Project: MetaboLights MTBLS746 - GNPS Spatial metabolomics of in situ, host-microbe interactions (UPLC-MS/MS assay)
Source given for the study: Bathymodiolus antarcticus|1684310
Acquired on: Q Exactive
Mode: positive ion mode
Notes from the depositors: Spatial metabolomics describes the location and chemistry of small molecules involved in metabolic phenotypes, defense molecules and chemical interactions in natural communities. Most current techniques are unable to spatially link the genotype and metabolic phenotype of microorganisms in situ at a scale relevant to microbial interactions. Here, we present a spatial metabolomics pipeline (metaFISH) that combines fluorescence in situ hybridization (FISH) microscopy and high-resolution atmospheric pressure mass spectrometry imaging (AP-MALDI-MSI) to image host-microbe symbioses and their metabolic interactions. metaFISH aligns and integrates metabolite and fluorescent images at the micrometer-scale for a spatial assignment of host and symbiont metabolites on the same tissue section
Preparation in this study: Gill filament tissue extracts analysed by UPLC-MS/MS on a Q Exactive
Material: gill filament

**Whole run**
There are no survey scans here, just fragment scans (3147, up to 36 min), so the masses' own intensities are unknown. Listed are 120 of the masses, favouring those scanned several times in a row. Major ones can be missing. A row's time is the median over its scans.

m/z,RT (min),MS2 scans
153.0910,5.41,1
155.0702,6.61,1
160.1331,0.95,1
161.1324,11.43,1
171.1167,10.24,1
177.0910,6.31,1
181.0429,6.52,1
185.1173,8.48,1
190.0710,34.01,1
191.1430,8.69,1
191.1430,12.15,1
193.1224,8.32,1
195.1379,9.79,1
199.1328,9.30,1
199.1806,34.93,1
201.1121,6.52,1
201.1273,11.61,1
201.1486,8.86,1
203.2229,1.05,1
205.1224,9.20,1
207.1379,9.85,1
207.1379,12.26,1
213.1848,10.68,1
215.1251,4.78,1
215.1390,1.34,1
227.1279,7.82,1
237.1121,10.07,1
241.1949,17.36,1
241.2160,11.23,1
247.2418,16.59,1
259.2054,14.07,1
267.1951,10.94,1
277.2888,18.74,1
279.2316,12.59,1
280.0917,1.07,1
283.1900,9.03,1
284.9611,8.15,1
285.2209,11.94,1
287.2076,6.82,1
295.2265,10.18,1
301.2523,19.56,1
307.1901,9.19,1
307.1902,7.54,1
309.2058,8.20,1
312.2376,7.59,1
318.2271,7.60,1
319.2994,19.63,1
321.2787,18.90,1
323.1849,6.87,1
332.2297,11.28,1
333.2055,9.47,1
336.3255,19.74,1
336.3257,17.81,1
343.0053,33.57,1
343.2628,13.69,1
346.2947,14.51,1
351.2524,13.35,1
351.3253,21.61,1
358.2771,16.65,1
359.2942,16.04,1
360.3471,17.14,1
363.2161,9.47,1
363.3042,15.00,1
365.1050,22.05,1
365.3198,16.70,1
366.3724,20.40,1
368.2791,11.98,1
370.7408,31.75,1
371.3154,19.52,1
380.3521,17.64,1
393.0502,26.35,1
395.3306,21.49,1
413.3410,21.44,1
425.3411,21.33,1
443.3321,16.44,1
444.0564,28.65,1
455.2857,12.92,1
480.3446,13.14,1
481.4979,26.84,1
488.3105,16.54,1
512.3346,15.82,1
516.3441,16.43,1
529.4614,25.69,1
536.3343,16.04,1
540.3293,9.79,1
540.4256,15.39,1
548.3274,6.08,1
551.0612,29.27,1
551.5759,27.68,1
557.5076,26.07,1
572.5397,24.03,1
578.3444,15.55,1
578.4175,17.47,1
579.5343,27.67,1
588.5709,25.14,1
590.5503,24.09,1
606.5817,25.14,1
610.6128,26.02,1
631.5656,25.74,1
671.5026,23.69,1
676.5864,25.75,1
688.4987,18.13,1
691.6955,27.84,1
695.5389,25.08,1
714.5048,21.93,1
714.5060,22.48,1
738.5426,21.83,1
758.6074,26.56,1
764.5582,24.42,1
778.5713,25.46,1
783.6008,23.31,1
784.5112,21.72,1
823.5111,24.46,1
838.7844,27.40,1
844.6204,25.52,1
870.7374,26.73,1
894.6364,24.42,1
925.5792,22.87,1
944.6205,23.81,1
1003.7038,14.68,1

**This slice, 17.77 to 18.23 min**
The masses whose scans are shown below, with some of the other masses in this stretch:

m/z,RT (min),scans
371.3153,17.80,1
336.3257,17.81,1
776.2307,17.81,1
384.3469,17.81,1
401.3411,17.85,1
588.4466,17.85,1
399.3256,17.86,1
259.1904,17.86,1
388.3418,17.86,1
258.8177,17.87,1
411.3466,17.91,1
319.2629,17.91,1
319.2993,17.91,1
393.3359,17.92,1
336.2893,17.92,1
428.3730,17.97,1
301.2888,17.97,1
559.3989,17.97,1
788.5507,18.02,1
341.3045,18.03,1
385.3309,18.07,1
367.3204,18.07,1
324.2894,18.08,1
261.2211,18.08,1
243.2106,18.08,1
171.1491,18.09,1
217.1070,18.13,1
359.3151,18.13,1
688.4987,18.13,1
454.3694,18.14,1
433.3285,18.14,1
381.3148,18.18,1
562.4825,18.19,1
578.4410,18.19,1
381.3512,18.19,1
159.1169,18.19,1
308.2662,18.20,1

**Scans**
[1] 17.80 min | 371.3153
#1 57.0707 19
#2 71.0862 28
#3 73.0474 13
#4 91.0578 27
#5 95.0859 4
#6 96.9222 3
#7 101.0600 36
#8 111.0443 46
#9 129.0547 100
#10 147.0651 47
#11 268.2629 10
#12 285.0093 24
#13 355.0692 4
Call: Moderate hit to Di(2-ethylhexyl) adipate, CCCCC(CC)COC(=O)CCCCC(=O)OCC(CC)CCCC; C22H42O4 as [M+H]+. The formula is firmer than the structure.
Peak formulas, by exact mass:
  147.0651 = C6H11O4+
  129.0547 = C6H9O3+
  111.0443 = C6H7O2+
  101.0600 = C5H9O2+
  71.0862 = C5H11+
  57.0707 = C4H9+

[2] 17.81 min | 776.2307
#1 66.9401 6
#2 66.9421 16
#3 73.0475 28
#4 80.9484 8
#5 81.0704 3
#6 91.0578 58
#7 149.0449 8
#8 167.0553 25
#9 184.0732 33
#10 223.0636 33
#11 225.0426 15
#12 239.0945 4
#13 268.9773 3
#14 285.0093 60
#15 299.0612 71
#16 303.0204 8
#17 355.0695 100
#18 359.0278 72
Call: Reads as siloxane background ion. Confidence 0.95.

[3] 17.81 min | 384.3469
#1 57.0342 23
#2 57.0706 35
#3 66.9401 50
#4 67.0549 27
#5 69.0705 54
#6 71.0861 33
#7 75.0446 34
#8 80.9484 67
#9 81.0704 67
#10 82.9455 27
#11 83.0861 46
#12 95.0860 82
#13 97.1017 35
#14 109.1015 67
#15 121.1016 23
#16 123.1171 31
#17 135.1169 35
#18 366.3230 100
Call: Best ion formula, uncertain: C23H46NO3+. Confidence 0.81.
Peak formulas, by exact mass:
  135.1169 = C10H15+
  123.1171 = C9H15+
  109.1015 = C8H13+
  97.1017 = C7H13+
  95.0860 = C7H11+
  83.0861 = C6H11+
  81.0704 = C6H9+
  75.0446 = C3H7O2+
  71.0861 = C5H11+
  69.0705 = C5H9+
  67.0549 = C5H7+
  57.0706 = C4H9+
  57.0342 = C3H5O+

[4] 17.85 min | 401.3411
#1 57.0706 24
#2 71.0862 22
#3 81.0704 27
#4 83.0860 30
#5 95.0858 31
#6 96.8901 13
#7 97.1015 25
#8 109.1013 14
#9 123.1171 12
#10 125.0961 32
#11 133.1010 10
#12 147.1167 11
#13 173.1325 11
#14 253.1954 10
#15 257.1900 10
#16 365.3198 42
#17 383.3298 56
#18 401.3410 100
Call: Ion C27H45O2+, likely [M+H]+ of C27H44O2; structure open. Confidence 0.82.
Peak formulas, by exact mass:
  401.3410 = C27H45O2+ precursor
  257.1900 = C18H25O+
  173.1325 = C13H17+
  147.1167 = C11H15+
  133.1010 = C10H13+
  125.0961 = C8H13O+
  123.1171 = C9H15+
  109.1013 = C8H13+
  97.1015 = C7H13+
  95.0858 = C7H11+
  83.0860 = C6H11+
  81.0704 = C6H9+
  71.0862 = C5H11+
  57.0706 = C4H9+
Chance of each structure for C27H44O2 [M+H]+:
  22% CC(C)CCCC(C)C1CCC2C3C(=O)CC4CC(=O)CCC4(C)C3CCC12C
  12% 5alpha-Cholestane-3,6-dione, CC(C)CCCC(C)C1CCC2C3CC(=O)C4CC(=O)CCC4(C)C3CCC12C
  5% CC(C)CCCC(C)C1CCC2C3CCC4CC(=O)C(=O)CC4(C)C3CCC12C
  4% CCC(CCC(C)C1CCC2C1CCC1C3CCC(O)CC3=CC(=O)C12)C(C)C
  57% not listed

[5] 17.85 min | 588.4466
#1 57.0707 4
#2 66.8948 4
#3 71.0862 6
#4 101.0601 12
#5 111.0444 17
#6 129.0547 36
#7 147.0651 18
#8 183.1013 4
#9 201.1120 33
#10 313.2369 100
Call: Ion C32H62NO8+, likely [M+NH4]+ of C32H58O8; structure open. Confidence 0.98.
Peak formulas, by exact mass:
  201.1120 = C10H17O4+
  147.0651 = C6H11O4+
  129.0547 = C6H9O3+
  111.0444 = C6H7O2+
  101.0601 = C5H9O2+
  71.0862 = C5H11+

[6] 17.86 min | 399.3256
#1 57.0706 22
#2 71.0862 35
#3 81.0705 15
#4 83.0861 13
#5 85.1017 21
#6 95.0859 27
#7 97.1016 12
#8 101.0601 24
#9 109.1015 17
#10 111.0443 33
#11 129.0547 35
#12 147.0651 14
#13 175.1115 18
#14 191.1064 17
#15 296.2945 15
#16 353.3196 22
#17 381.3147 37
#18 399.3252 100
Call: Ion formula C27H43O2+; adduct and structure open. A better scan would help confirm this. Confidence 0.96.
Peak formulas, by exact mass:
  399.3252 = C27H43O2+ precursor
  191.1064 = C12H15O2+
  175.1115 = C12H15O+
  111.0443 = C6H7O2+
  109.1015 = C8H13+
  101.0601 = C5H9O2+
  97.1016 = C7H13+
  95.0859 = C7H11+
  85.1017 = C6H13+
  83.0861 = C6H11+
  81.0705 = C6H9+
  71.0862 = C5H11+
  57.0706 = C4H9+

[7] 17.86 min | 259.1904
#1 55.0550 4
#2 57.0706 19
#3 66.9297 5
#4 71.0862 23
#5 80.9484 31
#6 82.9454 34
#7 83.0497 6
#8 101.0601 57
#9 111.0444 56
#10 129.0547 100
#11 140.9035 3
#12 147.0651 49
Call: [M+H]+ of C14H26O4; probably Mono(2-ethylhexyl) adipate, CCCCC(CC)COC(=O)CCCCC(=O)O or a near isomer. Confidence 0.81.
Peak formulas, by exact mass:
  147.0651 = C6H11O4+
  129.0547 = C6H9O3+
  111.0444 = C6H7O2+
  101.0601 = C5H9O2+
  83.0497 = C5H7O+
  71.0862 = C5H11+
  57.0706 = C4H9+
  55.0550 = C4H7+
Chance of each structure for C14H26O4 [M+H]+:
  40% Mono(2-ethylhexyl) adipate, CCCCC(CC)COC(=O)CCCCC(=O)O
  4% Diisobutyl adipate, CC(C)COC(=O)CCCCC(=O)OCC(C)C
  56% not listed

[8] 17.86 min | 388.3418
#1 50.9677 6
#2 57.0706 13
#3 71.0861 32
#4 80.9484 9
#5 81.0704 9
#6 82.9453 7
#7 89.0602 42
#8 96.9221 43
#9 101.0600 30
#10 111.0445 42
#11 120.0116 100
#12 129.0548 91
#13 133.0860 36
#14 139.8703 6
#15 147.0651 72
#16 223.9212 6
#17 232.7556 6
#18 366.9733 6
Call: Appears at about the same time as scan 1, and together they fit one molecule, C22H42O4, as [M+H]+ there and [M+NH4]+ here. That would make the ion C22H46NO4+.
Peak formulas, by exact mass:
  147.0651 = C6H11O4+
  129.0548 = C6H9O3+
  111.0445 = C6H7O2+
  101.0600 = C5H9O2+
  81.0704 = C6H9+
  71.0861 = C5H11+
  57.0706 = C4H9+

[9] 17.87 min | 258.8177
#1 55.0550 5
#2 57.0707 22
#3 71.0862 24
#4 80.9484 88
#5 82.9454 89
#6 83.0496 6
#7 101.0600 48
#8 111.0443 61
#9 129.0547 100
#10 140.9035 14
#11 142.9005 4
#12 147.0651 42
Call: Reads as inorganic or metal-containing ion. A better scan would help confirm this. Confidence 0.78.

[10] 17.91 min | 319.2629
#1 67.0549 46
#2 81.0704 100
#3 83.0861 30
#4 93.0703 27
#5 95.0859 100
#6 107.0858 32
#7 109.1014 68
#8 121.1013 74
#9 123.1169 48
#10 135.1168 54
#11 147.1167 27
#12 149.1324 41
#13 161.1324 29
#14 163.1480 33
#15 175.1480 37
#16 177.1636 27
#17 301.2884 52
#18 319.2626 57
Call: Ion formula C21H35O2+; adduct and structure open. Confidence 1.00.
Peak formulas, by exact mass:
  319.2626 = C21H35O2+ precursor
  177.1636 = C13H21+
  175.1480 = C13H19+
  163.1480 = C12H19+
  161.1324 = C12H17+
  149.1324 = C11H17+
  147.1167 = C11H15+
  135.1168 = C10H15+
  123.1169 = C9H15+
  109.1014 = C8H13+
  107.0858 = C8H11+
  95.0859 = C7H11+
  93.0703 = C7H9+
  83.0861 = C6H11+
  81.0704 = C6H9+
  67.0549 = C5H7+

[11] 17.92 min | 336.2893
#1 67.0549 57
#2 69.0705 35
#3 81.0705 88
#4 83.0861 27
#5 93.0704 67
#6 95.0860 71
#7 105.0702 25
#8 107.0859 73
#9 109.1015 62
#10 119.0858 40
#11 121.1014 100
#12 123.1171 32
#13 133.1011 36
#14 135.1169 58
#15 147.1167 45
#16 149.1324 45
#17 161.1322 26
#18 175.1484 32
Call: A weak lead: FA 20:4 methyl ester, C21H34O2, [M+NH4]+. Confidence 0.51.
Peak formulas, by exact mass:
  175.1484 = C13H19+
  161.1322 = C12H17+
  149.1324 = C11H17+
  147.1167 = C11H15+
  135.1169 = C10H15+
  133.1011 = C10H13+
  123.1171 = C9H15+
  119.0858 = C9H11+
  109.1015 = C8H13+
  107.0859 = C8H11+
  105.0702 = C8H9+
  95.0860 = C7H11+
  93.0704 = C7H9+
  83.0861 = C6H11+
  81.0705 = C6H9+
  69.0705 = C5H9+
  67.0549 = C5H7+

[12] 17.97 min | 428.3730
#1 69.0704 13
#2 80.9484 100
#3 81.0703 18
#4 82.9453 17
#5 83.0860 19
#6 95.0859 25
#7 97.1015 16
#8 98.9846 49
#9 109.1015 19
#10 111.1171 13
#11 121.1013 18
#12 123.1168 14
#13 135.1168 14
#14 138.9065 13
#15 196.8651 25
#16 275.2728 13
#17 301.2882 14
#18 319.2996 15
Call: Ion formula C25H50NO4+; adduct and structure open.

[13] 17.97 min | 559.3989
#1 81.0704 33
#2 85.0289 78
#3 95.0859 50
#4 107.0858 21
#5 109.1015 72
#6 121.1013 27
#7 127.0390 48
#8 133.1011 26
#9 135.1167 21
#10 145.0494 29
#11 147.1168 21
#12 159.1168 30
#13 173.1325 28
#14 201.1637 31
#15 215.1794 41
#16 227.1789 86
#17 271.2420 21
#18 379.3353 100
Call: Ion formula C34H55O6+; adduct and structure open. Confidence 0.93.
Peak formulas, by exact mass:
  271.2420 = C20H31+
  215.1794 = C16H23+
  201.1637 = C15H21+
  173.1325 = C13H17+
  159.1168 = C12H15+
  147.1168 = C11H15+
  145.0494 = C6H9O4+
  135.1167 = C10H15+
  133.1011 = C10H13+
  127.0390 = C6H7O3+
  109.1015 = C8H13+
  107.0858 = C8H11+
  95.0859 = C7H11+
  85.0289 = C4H5O2+
  81.0704 = C6H9+

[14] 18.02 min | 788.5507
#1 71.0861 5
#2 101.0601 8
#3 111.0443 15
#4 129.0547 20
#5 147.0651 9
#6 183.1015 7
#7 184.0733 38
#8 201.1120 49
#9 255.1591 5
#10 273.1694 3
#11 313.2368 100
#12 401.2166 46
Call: Small ions: 129.0547 C6H9O3+, 111.0443 C6H7O2+, 101.0601 C5H9O2+, 71.0861 C5H11+.

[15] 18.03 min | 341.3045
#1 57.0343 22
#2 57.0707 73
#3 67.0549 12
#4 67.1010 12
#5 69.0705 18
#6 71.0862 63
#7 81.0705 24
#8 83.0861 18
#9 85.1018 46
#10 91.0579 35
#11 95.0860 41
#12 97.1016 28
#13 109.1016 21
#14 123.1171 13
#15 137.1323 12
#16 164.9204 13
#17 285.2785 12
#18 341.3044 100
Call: Likely the lipid MG 18:0 (C21H42O4, [M+H-H2O]+). Confidence 0.89.
Peak formulas, by exact mass:
  341.3044 = C21H41O3+ precursor
  137.1323 = C10H17+
  123.1171 = C9H15+
  109.1016 = C8H13+
  97.1016 = C7H13+
  95.0860 = C7H11+
  85.1018 = C6H13+
  83.0861 = C6H11+
  81.0705 = C6H9+
  71.0862 = C5H11+
  69.0705 = C5H9+
  67.0549 = C5H7+
  57.0707 = C4H9+
  57.0343 = C3H5O+

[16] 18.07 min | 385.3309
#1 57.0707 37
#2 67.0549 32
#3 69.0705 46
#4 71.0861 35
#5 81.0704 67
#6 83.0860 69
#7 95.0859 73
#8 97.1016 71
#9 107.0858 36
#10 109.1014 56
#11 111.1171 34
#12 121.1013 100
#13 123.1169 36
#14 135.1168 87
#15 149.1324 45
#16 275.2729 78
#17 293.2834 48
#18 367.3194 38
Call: Likely the lipid MG 20:1 (C23H44O4, [M+H]+). Confidence 0.90.
Peak formulas, by exact mass:
  149.1324 = C11H17+
  135.1168 = C10H15+
  123.1169 = C9H15+
  111.1171 = C8H15+
  109.1014 = C8H13+
  107.0858 = C8H11+
  97.1016 = C7H13+
  95.0859 = C7H11+
  83.0860 = C6H11+
  81.0704 = C6H9+
  71.0861 = C5H11+
  69.0705 = C5H9+
  67.0549 = C5H7+
  57.0707 = C4H9+

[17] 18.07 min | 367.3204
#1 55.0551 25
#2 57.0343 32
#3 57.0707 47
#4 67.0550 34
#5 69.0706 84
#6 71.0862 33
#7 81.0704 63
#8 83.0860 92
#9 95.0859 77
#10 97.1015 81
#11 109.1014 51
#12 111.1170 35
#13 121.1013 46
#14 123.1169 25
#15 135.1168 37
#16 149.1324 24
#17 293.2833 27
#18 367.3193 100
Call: Comes out with scan 16, and the two masses fit one molecule, C23H44O4, as [M+H]+ there and [M+H-H2O]+ here. From this scan alone: Candidate ion formulas, none certain: C23H43O3+ 0.80. Assuming C23H43O3+: fragments: 149.1324 C11H17+, 135.1168 C10H15+, 123.1169 C9H15+, 111.1170 C8H15+, 109.1014 C8H13+, 97.1015 C7H13+, 95.0859 C7H11+, 83.0860 C6H11+, 81.0704 C6H9+, 71.0862 C5H11+, 69.0706 C5H9+, 67.0550 C5H7+, 57.0707 C4H9+, 57.0343 C3H5O+, 55.0551 C4H7+.

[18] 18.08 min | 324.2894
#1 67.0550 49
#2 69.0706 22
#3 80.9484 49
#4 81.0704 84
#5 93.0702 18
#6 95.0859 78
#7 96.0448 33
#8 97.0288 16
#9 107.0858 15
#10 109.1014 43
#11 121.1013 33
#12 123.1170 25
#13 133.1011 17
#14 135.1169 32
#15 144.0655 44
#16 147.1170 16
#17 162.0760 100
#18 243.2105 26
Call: Ion formula C20H38NO2+; adduct and structure open. Confidence 1.00.
Peak formulas, by exact mass:
  243.2105 = C18H27+
  147.1170 = C11H15+
  135.1169 = C10H15+
  133.1011 = C10H13+
  123.1170 = C9H15+
  109.1014 = C8H13+
  107.0858 = C8H11+
  97.0288 = C5H5O2+
  95.0859 = C7H11+
  93.0702 = C7H9+
  81.0704 = C6H9+
  69.0706 = C5H9+
  67.0550 = C5H7+

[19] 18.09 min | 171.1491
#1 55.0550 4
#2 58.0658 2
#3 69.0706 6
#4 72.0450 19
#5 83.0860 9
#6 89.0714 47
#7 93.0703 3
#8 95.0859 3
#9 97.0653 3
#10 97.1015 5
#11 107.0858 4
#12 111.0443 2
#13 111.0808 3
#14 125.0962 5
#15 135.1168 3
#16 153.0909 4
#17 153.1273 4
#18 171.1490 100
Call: [M+H]+ of C9H18N2O; a weak lead is 3-Cyclohexyl-1,1-dimethylurea, CN(C)C(=O)NC1CCCCC1 or something close to it. Confidence 0.55.
Peak formulas, by exact mass:
  171.1490 = C9H19N2O+ precursor
  125.0962 = C8H13O+
  111.0808 = C7H11O+
  107.0858 = C8H11+
  97.1015 = C7H13+
  97.0653 = C6H9O+
  95.0859 = C7H11+
  93.0703 = C7H9+
  89.0714 = C3H9N2O+
  83.0860 = C6H11+
  72.0450 = C3H6NO+
  69.0706 = C5H9+
  58.0658 = C3H8N+
  55.0550 = C4H7+
Chance of each structure for C9H18N2O [M+H]+:
  30% 3-Cyclohexyl-1,1-dimethylurea, CN(C)C(=O)NC1CCCCC1
  70% not listed

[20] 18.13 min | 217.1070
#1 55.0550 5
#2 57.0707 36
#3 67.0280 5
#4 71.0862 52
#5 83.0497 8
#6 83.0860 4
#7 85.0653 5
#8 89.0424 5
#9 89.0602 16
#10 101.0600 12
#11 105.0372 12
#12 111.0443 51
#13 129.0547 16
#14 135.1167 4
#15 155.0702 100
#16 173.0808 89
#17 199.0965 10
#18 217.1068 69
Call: Ion formula C10H17O5+; adduct and structure open. Confidence 0.99.
Peak formulas, by exact mass:
  217.1068 = C10H17O5+ precursor
  199.0965 = C10H15O4+
  173.0808 = C8H13O4+
  155.0702 = C8H11O3+
  129.0547 = C6H9O3+
  111.0443 = C6H7O2+
  101.0600 = C5H9O2+
  89.0602 = C4H9O2+
  85.0653 = C5H9O+
  83.0860 = C6H11+
  83.0497 = C5H7O+
  71.0862 = C5H11+
  57.0707 = C4H9+
  55.0550 = C4H7+

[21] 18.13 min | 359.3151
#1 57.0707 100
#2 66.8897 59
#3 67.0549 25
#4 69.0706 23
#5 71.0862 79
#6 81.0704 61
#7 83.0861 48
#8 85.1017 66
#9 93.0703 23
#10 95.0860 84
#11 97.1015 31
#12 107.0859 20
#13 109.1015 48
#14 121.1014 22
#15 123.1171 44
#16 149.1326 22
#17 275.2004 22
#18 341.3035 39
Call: Likely the lipid MG 18:0 (C21H42O4, [M+H]+). Confidence 0.89.
Peak formulas, by exact mass:
  149.1326 = C11H17+
  123.1171 = C9H15+
  109.1015 = C8H13+
  107.0859 = C8H11+
  97.1015 = C7H13+
  95.0860 = C7H11+
  93.0703 = C7H9+
  85.1017 = C6H13+
  83.0861 = C6H11+
  81.0704 = C6H9+
  71.0862 = C5H11+
  69.0706 = C5H9+
  67.0549 = C5H7+
  57.0707 = C4H9+

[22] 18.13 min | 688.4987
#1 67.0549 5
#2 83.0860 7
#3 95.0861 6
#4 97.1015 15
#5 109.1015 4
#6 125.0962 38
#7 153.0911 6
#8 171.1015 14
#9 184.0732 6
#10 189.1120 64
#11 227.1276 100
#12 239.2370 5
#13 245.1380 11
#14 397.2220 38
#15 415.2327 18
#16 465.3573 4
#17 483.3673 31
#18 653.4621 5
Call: Best ion formula, uncertain: C37H70NO10+.
Peak formulas, by exact mass:
  653.4621 = C37H65O9+
  465.3573 = C28H49O5+
  415.2327 = C21H35O8+
  245.1380 = C12H21O5+
  239.2370 = C16H31O+
  227.1276 = C12H19O4+
  189.1120 = C9H17O4+
  171.1015 = C9H15O3+
  153.0911 = C9H13O2+
  125.0962 = C8H13O+
  109.1015 = C8H13+
  97.1015 = C7H13+
  95.0861 = C7H11+
  83.0860 = C6H11+
  67.0549 = C5H7+

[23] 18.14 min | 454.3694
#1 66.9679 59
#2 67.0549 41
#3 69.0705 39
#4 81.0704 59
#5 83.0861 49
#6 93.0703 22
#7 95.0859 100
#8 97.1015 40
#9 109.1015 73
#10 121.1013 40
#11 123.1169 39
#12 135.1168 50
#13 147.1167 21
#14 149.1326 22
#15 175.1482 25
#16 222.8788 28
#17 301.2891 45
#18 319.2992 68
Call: Small ions: 149.1326 C11H17+, 147.1167 C11H15+, 135.1168 C10H15+, 123.1169 C9H15+, 109.1015 C8H13+, 97.1015 C7H13+, 95.0859 C7H11+, 93.0703 C7H9+, 83.0861 C6H11+, 81.0704 C6H9+, 69.0705 C5H9+, 67.0549 C5H7+.

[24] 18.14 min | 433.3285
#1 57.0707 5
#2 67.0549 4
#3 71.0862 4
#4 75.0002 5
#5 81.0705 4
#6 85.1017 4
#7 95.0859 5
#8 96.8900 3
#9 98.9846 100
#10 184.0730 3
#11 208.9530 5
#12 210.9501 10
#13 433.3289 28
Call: A weak lead: MG 22:2, C25H46O4, [M+Na]+. This ion alone may not settle the call. Confidence 0.60.
Peak formulas, by exact mass:
  433.3289 = C25H46NaO4+ precursor
  95.0859 = C7H11+
  85.1017 = C6H13+
  71.0862 = C5H11+
  57.0707 = C4H9+

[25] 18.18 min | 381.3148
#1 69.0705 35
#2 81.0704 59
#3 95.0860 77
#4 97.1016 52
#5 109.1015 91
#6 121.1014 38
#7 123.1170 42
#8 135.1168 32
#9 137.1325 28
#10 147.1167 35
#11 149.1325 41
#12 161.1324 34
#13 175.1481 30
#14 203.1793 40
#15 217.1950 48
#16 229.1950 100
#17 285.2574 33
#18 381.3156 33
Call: Best ion formula, uncertain: C27H41O+. Confidence 0.65.
Peak formulas, by exact mass:
  381.3156 = C27H41O+ precursor
  229.1950 = C17H25+
  217.1950 = C16H25+
  203.1793 = C15H23+
  175.1481 = C13H19+
  161.1324 = C12H17+
  149.1325 = C11H17+
  147.1167 = C11H15+
  137.1325 = C10H17+
  135.1168 = C10H15+
  123.1170 = C9H15+
  109.1015 = C8H13+
  97.1016 = C7H13+
  95.0860 = C7H11+
  81.0704 = C6H9+
  69.0705 = C5H9+

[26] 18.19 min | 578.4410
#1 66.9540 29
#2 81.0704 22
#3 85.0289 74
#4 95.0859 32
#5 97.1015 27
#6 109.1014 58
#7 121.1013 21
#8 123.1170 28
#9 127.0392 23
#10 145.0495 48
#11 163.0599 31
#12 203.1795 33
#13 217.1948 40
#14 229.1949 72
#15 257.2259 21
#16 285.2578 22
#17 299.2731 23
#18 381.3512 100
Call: Ion C34H60NO6+, likely [M+NH4]+ of C34H56O6; structure open. Confidence 0.99.
Peak formulas, by exact mass:
  285.2578 = C21H33+
  229.1949 = C17H25+
  217.1948 = C16H25+
  203.1795 = C15H23+
  163.0599 = C6H11O5+
  145.0495 = C6H9O4+
  127.0392 = C6H7O3+
  123.1170 = C9H15+
  109.1014 = C8H13+
  97.1015 = C7H13+
  95.0859 = C7H11+
  85.0289 = C4H5O2+
  81.0704 = C6H9+

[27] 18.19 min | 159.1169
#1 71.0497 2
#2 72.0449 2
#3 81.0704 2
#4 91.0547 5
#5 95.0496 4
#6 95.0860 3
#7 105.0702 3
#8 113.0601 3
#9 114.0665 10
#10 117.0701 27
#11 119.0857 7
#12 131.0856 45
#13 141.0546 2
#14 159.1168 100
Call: Ion formula C12H15+; adduct and structure open. Confidence 0.97.
Peak formulas, by exact mass:
  159.1168 = C12H15+ precursor
  131.0856 = C10H11+
  119.0857 = C9H11+
  117.0701 = C9H9+
  105.0702 = C8H9+
  95.0860 = C7H11+
  91.0547 = C7H7+

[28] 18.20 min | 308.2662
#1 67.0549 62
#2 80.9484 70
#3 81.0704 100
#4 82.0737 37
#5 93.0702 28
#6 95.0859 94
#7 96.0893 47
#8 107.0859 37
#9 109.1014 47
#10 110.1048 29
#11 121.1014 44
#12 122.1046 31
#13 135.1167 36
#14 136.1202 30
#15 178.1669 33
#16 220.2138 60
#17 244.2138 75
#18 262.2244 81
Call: Ion formula C20H35O2+; adduct and structure open. The selected precursor is its M+1 isotope peak.

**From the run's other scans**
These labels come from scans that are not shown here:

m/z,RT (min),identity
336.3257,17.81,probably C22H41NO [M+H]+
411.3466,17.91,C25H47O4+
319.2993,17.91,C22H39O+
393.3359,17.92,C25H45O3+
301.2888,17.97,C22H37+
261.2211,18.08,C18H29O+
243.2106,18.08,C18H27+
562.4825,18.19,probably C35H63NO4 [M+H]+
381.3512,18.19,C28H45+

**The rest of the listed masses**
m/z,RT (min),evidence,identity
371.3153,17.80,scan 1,"tentatively Di(2-ethylhexyl) adipate or an isomer, C22H42O4 [M+H]+, usually a lab contaminant"
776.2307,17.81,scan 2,probably a siloxane background ion
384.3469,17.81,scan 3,tentatively C23H46NO3+
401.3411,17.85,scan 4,probably C27H44O2 [M+H]+
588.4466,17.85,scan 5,probably C32H58O8 [M+NH4]+
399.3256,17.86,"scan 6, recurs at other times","probably C27H43O2+ (perhaps background, or a peak's tail)"
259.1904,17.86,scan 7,"likely Mono(2-ethylhexyl) adipate or an isomer, C14H26O4 [M+H]+, usually a lab contaminant"
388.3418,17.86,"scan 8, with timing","probably [M+NH4]+ of the molecule that gives 371.3153 (tentatively Di(2-ethylhexyl) adipate or an isomer), usually a lab contaminant"
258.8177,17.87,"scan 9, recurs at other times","probably an inorganic or metal-containing ion (perhaps background, or a peak's tail)"
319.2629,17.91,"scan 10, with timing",probably [M+H]+ of the molecule that gives 336.2893 (tentatively FA 20:4 methyl ester)
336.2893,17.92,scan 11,"tentatively FA 20:4 methyl ester, C21H34O2 [M+NH4]+"
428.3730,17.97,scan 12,probably C25H50NO4+
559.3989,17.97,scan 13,C34H55O6+
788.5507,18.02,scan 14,unknown
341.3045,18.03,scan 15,"likely MG 18:0, C21H42O4 [M+H-H2O]+"
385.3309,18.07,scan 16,"likely MG 20:1, C23H44O4 [M+H]+"
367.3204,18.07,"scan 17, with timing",probably [M+H-H2O]+ of the molecule that gives 385.3309 (likely MG 20:1)
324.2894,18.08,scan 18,C20H38NO2+
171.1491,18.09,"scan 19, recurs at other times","tentatively 3-Cyclohexyl-1,1-dimethylurea or an isomer, C9H18N2O [M+H]+ (perhaps background, or a peak's tail)"
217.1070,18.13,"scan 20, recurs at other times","C10H17O5+ (perhaps background, or a peak's tail)"
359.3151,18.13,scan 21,"likely MG 18:0, C21H42O4 [M+H]+"
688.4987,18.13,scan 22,tentatively C37H70NO10+
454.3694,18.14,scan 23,unknown
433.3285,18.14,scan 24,"tentatively MG 22:2, C25H46O4 [M+Na]+"
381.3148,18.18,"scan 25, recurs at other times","tentatively C27H41O+ (perhaps background, or a peak's tail)"
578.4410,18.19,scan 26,probably C34H56O6 [M+NH4]+
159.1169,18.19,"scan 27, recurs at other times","C12H15+ (perhaps background, or a peak's tail)"
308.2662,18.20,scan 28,perhaps an isotope peak of C20H35O2+

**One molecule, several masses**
- At 17.80 min, 2 masses probably come from one molecule, tentatively Di(2-ethylhexyl) adipate or an isomer (C22H42O4), usually a lab contaminant: 371.3153 [M+H]+ and 388.3418 [M+NH4]+.
- At 17.92 min, 2 masses probably come from one molecule, tentatively FA 20:4 methyl ester (C21H34O2): 336.2893 [M+NH4]+ and 319.2629 [M+H]+.
- At 18.07 min, 2 masses probably come from one molecule, likely MG 20:1 (C23H44O4): 385.3309 [M+H]+ and 367.3204 [M+H-H2O]+.